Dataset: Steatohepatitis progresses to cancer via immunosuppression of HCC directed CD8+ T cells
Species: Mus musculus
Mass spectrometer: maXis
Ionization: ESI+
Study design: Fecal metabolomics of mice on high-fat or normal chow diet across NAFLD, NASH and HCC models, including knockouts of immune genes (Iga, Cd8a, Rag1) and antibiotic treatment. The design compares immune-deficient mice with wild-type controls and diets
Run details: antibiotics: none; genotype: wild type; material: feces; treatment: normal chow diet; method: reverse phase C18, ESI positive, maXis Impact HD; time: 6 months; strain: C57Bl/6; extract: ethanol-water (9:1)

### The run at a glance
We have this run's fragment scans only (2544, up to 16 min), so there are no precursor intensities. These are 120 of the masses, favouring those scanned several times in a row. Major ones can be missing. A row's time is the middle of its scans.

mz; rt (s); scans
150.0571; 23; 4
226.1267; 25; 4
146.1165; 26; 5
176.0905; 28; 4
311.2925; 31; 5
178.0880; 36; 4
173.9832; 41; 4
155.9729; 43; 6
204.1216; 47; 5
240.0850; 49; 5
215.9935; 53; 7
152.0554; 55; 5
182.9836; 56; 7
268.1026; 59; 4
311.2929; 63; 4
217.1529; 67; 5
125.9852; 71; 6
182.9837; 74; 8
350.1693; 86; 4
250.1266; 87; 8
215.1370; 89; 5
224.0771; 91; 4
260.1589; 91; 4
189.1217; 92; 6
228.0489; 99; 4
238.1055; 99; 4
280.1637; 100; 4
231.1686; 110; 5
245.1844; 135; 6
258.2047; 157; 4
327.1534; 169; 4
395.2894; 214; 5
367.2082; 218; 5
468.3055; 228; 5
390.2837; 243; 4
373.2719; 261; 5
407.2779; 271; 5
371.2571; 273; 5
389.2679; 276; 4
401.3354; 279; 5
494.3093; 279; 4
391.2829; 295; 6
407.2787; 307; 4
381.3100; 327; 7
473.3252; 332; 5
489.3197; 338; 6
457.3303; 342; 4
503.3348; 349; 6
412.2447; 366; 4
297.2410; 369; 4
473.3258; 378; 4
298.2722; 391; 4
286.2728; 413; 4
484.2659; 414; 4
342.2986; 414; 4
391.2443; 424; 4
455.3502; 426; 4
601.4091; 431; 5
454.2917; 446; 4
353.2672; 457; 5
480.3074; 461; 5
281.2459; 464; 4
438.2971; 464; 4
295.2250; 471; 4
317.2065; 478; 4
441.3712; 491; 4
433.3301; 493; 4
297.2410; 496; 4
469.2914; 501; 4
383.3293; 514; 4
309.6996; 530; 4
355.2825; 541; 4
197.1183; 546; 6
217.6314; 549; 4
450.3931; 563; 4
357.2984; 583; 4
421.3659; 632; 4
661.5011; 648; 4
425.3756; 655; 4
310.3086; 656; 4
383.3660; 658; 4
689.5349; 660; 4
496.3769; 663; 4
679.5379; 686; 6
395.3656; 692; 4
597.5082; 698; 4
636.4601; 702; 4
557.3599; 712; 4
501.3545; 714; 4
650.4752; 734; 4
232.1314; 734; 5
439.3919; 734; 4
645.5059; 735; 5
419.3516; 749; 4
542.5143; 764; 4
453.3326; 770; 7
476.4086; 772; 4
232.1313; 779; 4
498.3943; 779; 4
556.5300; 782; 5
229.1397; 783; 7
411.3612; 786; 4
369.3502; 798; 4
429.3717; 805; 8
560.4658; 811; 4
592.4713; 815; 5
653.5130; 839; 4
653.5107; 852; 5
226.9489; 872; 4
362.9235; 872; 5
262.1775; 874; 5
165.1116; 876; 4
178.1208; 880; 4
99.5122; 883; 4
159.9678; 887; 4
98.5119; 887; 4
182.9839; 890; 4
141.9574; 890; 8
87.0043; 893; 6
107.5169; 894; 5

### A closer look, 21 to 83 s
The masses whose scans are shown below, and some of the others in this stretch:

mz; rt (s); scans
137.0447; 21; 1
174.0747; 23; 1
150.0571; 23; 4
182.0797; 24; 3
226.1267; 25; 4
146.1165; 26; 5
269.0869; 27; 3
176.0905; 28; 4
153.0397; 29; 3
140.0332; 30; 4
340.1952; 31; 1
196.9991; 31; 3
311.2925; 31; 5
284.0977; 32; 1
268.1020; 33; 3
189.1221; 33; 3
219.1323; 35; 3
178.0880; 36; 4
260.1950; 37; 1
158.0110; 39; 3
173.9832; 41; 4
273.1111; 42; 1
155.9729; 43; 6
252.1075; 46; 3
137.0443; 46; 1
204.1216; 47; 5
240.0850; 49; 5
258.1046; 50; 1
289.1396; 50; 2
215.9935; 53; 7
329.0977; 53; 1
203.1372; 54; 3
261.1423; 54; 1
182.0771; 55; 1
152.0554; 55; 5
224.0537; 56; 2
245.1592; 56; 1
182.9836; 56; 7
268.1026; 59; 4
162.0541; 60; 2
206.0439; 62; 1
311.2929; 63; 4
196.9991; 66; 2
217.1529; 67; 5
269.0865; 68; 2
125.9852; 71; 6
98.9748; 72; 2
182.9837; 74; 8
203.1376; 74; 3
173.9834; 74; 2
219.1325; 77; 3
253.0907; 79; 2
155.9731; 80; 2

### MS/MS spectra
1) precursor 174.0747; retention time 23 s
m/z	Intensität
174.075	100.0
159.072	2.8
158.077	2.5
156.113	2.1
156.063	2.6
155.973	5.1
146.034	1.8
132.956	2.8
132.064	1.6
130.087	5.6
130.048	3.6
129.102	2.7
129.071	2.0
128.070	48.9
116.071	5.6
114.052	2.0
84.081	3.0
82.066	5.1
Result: Likely formula C7H11NO4 ([M+H]+, ion C7H12NO4+). (p = 0.87). Class: Carboxylic acids and derivatives.
Peaks: 84.081 C5H10N+; 128.070 C6H10NO2+; 130.048 C5H8NO3+; 174.075 precursor
Structure candidates for C7H11NO4 [M+H]+, most likely first: ACPD, NC1(C(=O)O)CCC(C(=O)O)C1 0.22; something else 0.78

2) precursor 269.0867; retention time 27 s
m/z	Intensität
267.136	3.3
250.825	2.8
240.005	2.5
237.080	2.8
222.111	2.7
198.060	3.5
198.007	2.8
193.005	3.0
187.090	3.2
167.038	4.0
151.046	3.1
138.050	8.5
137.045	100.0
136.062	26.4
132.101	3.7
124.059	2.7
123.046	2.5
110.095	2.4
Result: Likely Inosine, O=c1nc[nH]c2c1ncn2C1OC(CO)C(O)C1O (C10H12N4O5, [M+H]+). (p = 0.86). Class: Purine nucleosides.
Peaks: 136.062 C7H8N2O+•; 137.045 C5H5N4O+ from *n1cnc2c(=O)nc[nH]c21
Structure candidates for C10H12N4O5 [M+H]+, most likely first: Inosine, O=c1nc[nH]c2c1ncn2C1OC(CO)C(O)C1O 0.86; something else 0.14

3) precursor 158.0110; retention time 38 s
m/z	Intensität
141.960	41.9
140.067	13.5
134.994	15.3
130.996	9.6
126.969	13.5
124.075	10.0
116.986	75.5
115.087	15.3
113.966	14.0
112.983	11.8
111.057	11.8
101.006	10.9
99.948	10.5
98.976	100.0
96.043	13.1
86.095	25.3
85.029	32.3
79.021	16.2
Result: Reads as calcium adduct ion (CaC4H8NO3+). This scan alone may not settle the call. (p = 0.71)

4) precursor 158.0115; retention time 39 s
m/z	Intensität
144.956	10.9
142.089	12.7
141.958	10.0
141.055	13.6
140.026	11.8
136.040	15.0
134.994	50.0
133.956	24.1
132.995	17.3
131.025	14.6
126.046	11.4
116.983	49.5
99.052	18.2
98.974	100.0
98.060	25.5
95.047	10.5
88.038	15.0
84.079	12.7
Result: Reads as calcium adduct ion (CaC4H8NO3+). This scan alone may not settle the call. (p = 0.72)

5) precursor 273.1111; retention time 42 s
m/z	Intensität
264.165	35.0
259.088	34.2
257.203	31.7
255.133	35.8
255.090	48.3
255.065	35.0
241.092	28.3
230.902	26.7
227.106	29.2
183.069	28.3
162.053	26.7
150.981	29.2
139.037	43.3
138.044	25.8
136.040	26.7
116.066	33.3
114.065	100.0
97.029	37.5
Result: Best ion formula, uncertain: C16H17O4+.

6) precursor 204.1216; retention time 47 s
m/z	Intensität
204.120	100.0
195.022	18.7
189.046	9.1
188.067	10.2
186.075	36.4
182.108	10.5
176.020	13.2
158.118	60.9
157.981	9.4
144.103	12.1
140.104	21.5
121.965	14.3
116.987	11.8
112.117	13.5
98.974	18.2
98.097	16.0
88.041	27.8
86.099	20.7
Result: Best ion formula, uncertain: C9H18NO4+.

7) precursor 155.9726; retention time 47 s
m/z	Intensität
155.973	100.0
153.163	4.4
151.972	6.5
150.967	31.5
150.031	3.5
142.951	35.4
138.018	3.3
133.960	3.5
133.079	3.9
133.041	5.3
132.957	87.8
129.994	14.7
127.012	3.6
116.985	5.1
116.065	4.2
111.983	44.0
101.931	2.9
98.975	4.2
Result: Reads as inorganic or metal-containing ion. (p = 0.80)

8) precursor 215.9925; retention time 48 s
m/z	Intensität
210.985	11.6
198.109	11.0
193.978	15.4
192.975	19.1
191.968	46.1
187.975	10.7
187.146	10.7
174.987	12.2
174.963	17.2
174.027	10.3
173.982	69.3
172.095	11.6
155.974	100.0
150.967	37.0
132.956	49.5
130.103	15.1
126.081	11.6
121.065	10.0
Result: Reads as inorganic or metal-containing ion. This scan alone may not settle the call. (p = 0.73)

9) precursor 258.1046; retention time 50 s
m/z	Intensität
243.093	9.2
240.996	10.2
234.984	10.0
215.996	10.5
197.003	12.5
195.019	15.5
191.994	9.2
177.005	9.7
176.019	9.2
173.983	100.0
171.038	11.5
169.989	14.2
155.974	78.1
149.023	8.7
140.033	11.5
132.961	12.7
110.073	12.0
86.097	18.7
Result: Low-mass fragments fit 171.038 C6H7N2O4+.

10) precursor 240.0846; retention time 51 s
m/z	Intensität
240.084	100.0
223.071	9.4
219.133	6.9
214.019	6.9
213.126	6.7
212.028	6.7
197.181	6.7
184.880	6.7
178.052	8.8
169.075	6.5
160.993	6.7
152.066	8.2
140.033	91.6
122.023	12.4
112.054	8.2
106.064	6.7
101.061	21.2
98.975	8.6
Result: Likely formula C11H13NO5 ([M+H]+, ion C11H14NO5+). This scan alone may not settle the call. (p = 0.86).
Peaks: 106.064 C7H8N+; 122.023 C6H4NO2+; 140.033 C6H6NO3+; 240.084 precursor

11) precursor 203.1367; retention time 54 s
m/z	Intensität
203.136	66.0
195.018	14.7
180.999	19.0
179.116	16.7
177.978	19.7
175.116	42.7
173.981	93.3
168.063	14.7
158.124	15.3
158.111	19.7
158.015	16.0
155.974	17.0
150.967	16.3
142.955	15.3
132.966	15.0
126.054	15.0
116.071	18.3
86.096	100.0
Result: Composition C9H19N2O3+; not identified further. This scan alone may not settle the call. Some main peaks are unassigned, so the spectrum may be mixed.

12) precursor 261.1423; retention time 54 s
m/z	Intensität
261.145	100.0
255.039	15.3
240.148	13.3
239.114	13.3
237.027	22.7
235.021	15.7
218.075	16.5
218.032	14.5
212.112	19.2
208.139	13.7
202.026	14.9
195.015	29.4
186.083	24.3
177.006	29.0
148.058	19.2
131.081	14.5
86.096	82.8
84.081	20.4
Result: Low-mass fragments fit 86.096 C5H12N+, 84.081 C5H10N+.

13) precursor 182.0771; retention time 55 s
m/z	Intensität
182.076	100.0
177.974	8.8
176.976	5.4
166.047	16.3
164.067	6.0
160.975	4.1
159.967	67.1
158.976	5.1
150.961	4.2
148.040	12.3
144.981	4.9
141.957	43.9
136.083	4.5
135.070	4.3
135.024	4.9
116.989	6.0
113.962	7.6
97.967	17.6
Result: Reads as inorganic or metal-containing ion. This scan alone may not settle the call. (p = 0.76)

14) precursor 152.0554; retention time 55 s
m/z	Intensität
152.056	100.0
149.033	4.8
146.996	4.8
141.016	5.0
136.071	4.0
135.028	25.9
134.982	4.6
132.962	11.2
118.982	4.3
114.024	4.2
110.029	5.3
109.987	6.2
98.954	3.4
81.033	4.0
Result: Composition C5H6N5O+; not identified further. This scan alone may not settle the call.

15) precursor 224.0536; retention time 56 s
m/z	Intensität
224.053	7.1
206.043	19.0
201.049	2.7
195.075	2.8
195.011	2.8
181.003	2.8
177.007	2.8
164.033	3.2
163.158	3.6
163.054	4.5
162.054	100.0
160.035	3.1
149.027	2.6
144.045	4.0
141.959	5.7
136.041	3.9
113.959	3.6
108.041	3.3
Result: Likely formula C10H9NO5 ([M+H]+, ion C10H10NO5+). This scan alone may not settle the call. (p = 0.74).
Peaks: 162.054 C9H8NO2+; 206.043 C10H8NO4+; 224.053 precursor

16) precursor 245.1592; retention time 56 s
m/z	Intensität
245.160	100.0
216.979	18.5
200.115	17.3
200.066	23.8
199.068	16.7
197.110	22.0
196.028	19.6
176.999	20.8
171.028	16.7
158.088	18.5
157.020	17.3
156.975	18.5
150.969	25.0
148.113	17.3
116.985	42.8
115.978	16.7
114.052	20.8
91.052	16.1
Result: Unassigned.

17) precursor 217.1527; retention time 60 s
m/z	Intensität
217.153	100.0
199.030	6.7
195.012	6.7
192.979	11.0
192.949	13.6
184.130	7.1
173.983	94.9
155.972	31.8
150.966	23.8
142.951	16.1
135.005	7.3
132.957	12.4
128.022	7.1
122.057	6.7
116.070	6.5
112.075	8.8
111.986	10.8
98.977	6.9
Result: Best ion formula, uncertain: C10H21N2O3+. This scan alone may not settle the call. Some main peaks are unassigned, so the spectrum may be mixed.

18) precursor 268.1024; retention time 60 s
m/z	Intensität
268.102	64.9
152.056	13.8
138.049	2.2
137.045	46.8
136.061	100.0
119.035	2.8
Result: Likely Adenosine, Nc1ncnc2c1ncn2C1OC(CO)C(O)C1O (C10H13N5O4, [M+H]+). (p = 0.86). Class: Purine nucleosides.
Peaks: 136.061 C5H6N5+ protonated adenine; 137.045 C5H5N4O+; 152.056 C5H6N5O+; 268.102 precursor
Structure candidates for C10H13N5O4 [M+H]+, most likely first: Adenosine, Nc1ncnc2c1ncn2C1OC(CO)C(O)C1O 0.86; something else 0.14

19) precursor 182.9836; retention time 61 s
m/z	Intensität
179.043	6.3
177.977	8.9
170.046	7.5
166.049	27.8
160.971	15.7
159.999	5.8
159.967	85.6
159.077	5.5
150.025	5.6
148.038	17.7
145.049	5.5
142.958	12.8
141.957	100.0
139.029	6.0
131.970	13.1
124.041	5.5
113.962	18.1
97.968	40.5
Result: Reads as inorganic or metal-containing ion. (p = 0.80)

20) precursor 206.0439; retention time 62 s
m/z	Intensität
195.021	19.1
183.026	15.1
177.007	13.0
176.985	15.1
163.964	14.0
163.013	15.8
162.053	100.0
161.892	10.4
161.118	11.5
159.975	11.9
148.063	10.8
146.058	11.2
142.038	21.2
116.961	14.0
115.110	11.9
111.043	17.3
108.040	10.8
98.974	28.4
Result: Best ion formula, uncertain: C10H8NO4+. Some main peaks are unassigned, so the spectrum may be mixed.

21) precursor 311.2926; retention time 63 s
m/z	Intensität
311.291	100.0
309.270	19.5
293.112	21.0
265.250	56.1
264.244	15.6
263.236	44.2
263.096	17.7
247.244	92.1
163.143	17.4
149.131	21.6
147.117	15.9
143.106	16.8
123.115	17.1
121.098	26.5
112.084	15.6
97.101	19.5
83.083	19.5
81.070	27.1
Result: Composition C20H39O2+; not identified further.

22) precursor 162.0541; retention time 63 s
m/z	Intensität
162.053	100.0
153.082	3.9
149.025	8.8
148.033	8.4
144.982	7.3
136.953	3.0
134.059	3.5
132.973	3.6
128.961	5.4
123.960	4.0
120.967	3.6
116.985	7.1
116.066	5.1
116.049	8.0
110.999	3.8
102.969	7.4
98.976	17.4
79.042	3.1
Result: Likely formula C9H7NO2 ([M+H]+, ion C9H8NO2+).

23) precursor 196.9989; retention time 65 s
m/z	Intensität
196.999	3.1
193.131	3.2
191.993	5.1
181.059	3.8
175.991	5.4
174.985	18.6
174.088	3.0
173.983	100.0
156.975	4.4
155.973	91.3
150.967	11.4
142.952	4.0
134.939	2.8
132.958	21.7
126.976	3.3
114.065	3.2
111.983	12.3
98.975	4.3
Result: Reads as inorganic or metal-containing ion. (p = 0.80)

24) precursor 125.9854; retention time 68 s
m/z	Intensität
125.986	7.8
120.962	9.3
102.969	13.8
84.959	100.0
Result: Reads as calcium adduct ion (CaC3H4NO2+). This scan alone may not settle the call. (p = 0.76)

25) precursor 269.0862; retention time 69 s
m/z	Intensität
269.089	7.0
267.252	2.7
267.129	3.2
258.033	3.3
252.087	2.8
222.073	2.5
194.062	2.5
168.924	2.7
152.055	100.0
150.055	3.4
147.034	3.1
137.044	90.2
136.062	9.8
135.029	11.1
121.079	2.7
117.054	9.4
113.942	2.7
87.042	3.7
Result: [M+H]+ of C10H12N4O5; a weak lead is Inosine, O=c1nc[nH]c2c1ncn2C1OC(CO)C(O)C1O or something close to it. (p = 0.63).
Peaks: 117.054 C5H9O3+; 152.055 C4H10NO5+; 269.089 precursor
Structure candidates for C10H12N4O5 [M+H]+, most likely first: Inosine, O=c1nc[nH]c2c1ncn2C1OC(CO)C(O)C1O 0.48; Allopurinol riboside, OCC1OC(n2ncc3c(O)ncnc32)C(O)C1O 0.16; 2-(hydroxymethyl)-5-(7H-purin-6-yloxy)oxolane-3,4-diol, OCC1OC(Oc2ncnc3nc[nH]c23)C(O)C1O 0.04; something else 0.32

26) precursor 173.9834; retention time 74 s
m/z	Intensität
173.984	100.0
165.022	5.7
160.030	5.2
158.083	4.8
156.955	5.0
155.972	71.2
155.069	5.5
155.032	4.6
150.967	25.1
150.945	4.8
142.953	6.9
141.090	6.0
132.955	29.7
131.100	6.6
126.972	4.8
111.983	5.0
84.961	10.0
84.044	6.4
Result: Reads as inorganic or metal-containing ion. (p = 0.80)

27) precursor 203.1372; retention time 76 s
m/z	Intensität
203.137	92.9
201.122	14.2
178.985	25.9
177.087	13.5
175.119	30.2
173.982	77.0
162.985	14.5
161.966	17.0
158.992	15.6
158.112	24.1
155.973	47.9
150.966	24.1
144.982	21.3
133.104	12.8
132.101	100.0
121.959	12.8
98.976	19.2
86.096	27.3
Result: Composition C9H19N2O3+; not identified further. This scan alone may not settle the call. Some main peaks are unassigned, so the spectrum may be mixed.

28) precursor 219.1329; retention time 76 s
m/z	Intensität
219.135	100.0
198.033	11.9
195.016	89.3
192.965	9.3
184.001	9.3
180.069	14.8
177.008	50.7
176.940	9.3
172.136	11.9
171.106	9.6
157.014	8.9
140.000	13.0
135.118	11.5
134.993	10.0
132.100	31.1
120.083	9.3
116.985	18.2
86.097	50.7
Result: Low-mass fragments fit 86.097 C5H12N+.

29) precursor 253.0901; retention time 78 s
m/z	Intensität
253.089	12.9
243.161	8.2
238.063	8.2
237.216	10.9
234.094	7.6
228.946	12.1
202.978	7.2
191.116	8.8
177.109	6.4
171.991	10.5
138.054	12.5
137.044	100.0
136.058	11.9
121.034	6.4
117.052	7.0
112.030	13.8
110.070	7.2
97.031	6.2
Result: [M+Na]+ of C8H14N4O4; best candidate, uncertain: 2'-Deoxy-5,6-dihydro-5-azacytidine, NC1=NC(=O)N(C2CC(O)C(CO)O2)CN1. (p = 0.60).
Peaks: 110.070 C5H8N3+; 137.044 C5H5N4O+; 138.054 C7H8NO2+; 253.089 precursor
Structure candidates for C8H14N4O4 [M+Na]+, most likely first: 2'-Deoxy-5,6-dihydro-5-azacytidine, NC1=NC(=O)N(C2CC(O)C(CO)O2)CN1 0.60; something else 0.40

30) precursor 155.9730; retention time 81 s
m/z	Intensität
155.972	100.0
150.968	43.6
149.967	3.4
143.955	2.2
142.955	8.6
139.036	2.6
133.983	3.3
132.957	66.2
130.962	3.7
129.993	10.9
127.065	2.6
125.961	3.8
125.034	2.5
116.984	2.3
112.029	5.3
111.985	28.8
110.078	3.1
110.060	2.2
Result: Reads as inorganic or metal-containing ion. (p = 0.80)

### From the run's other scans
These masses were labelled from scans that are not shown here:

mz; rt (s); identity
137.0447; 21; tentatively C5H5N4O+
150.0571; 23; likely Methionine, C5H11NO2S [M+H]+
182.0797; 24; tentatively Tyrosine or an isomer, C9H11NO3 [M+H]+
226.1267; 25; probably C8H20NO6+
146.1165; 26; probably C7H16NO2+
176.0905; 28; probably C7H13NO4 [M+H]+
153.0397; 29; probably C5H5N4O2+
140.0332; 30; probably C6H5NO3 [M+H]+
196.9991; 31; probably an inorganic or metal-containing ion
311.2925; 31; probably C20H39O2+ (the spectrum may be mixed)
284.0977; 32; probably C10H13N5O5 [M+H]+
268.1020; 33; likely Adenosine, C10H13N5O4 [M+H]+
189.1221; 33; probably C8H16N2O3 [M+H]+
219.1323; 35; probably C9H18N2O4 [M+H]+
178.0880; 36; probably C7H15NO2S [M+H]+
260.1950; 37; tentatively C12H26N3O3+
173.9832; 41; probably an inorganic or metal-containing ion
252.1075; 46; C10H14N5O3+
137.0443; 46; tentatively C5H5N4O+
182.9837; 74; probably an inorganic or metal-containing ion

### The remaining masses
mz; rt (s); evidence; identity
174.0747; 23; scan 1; probably C7H11NO4 [M+H]+
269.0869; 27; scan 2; likely Inosine, C10H12N4O5 [M+H]+
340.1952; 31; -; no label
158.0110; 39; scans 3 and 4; probably a calcium adduct ion
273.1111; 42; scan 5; tentatively C16H17O4+
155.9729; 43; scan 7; probably an inorganic or metal-containing ion
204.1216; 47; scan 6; tentatively C9H18NO4+
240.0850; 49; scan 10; probably C11H13NO5 [M+H]+
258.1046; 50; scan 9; no label
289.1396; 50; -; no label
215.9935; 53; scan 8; probably an inorganic or metal-containing ion
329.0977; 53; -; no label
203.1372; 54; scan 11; probably C9H19N2O3+ (the spectrum may be mixed)
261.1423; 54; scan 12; no label
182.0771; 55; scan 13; probably an inorganic or metal-containing ion
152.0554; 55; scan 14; probably C5H6N5O+
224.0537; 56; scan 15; probably C10H9NO5 [M+H]+
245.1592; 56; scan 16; no label
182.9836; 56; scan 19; probably an inorganic or metal-containing ion
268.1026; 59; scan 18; likely Adenosine, C10H13N5O4 [M+H]+
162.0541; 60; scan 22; probably C9H7NO2 [M+H]+
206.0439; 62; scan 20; tentatively C10H8NO4+ (the spectrum may be mixed)
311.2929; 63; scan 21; probably C20H39O2+
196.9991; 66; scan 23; probably an inorganic or metal-containing ion
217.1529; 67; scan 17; tentatively C10H21N2O3+ (the spectrum may be mixed)
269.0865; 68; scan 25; tentatively Inosine or an isomer, C10H12N4O5 [M+H]+
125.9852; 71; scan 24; probably a calcium adduct ion
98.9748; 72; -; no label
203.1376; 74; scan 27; probably C9H19N2O3+ (the spectrum may be mixed)
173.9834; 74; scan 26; probably an inorganic or metal-containing ion
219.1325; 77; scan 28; no label
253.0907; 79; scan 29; tentatively 2'-Deoxy-5,6-dihydro-5-azacytidine, C8H14N4O4 [M+Na]+
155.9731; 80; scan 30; probably an inorganic or metal-containing ion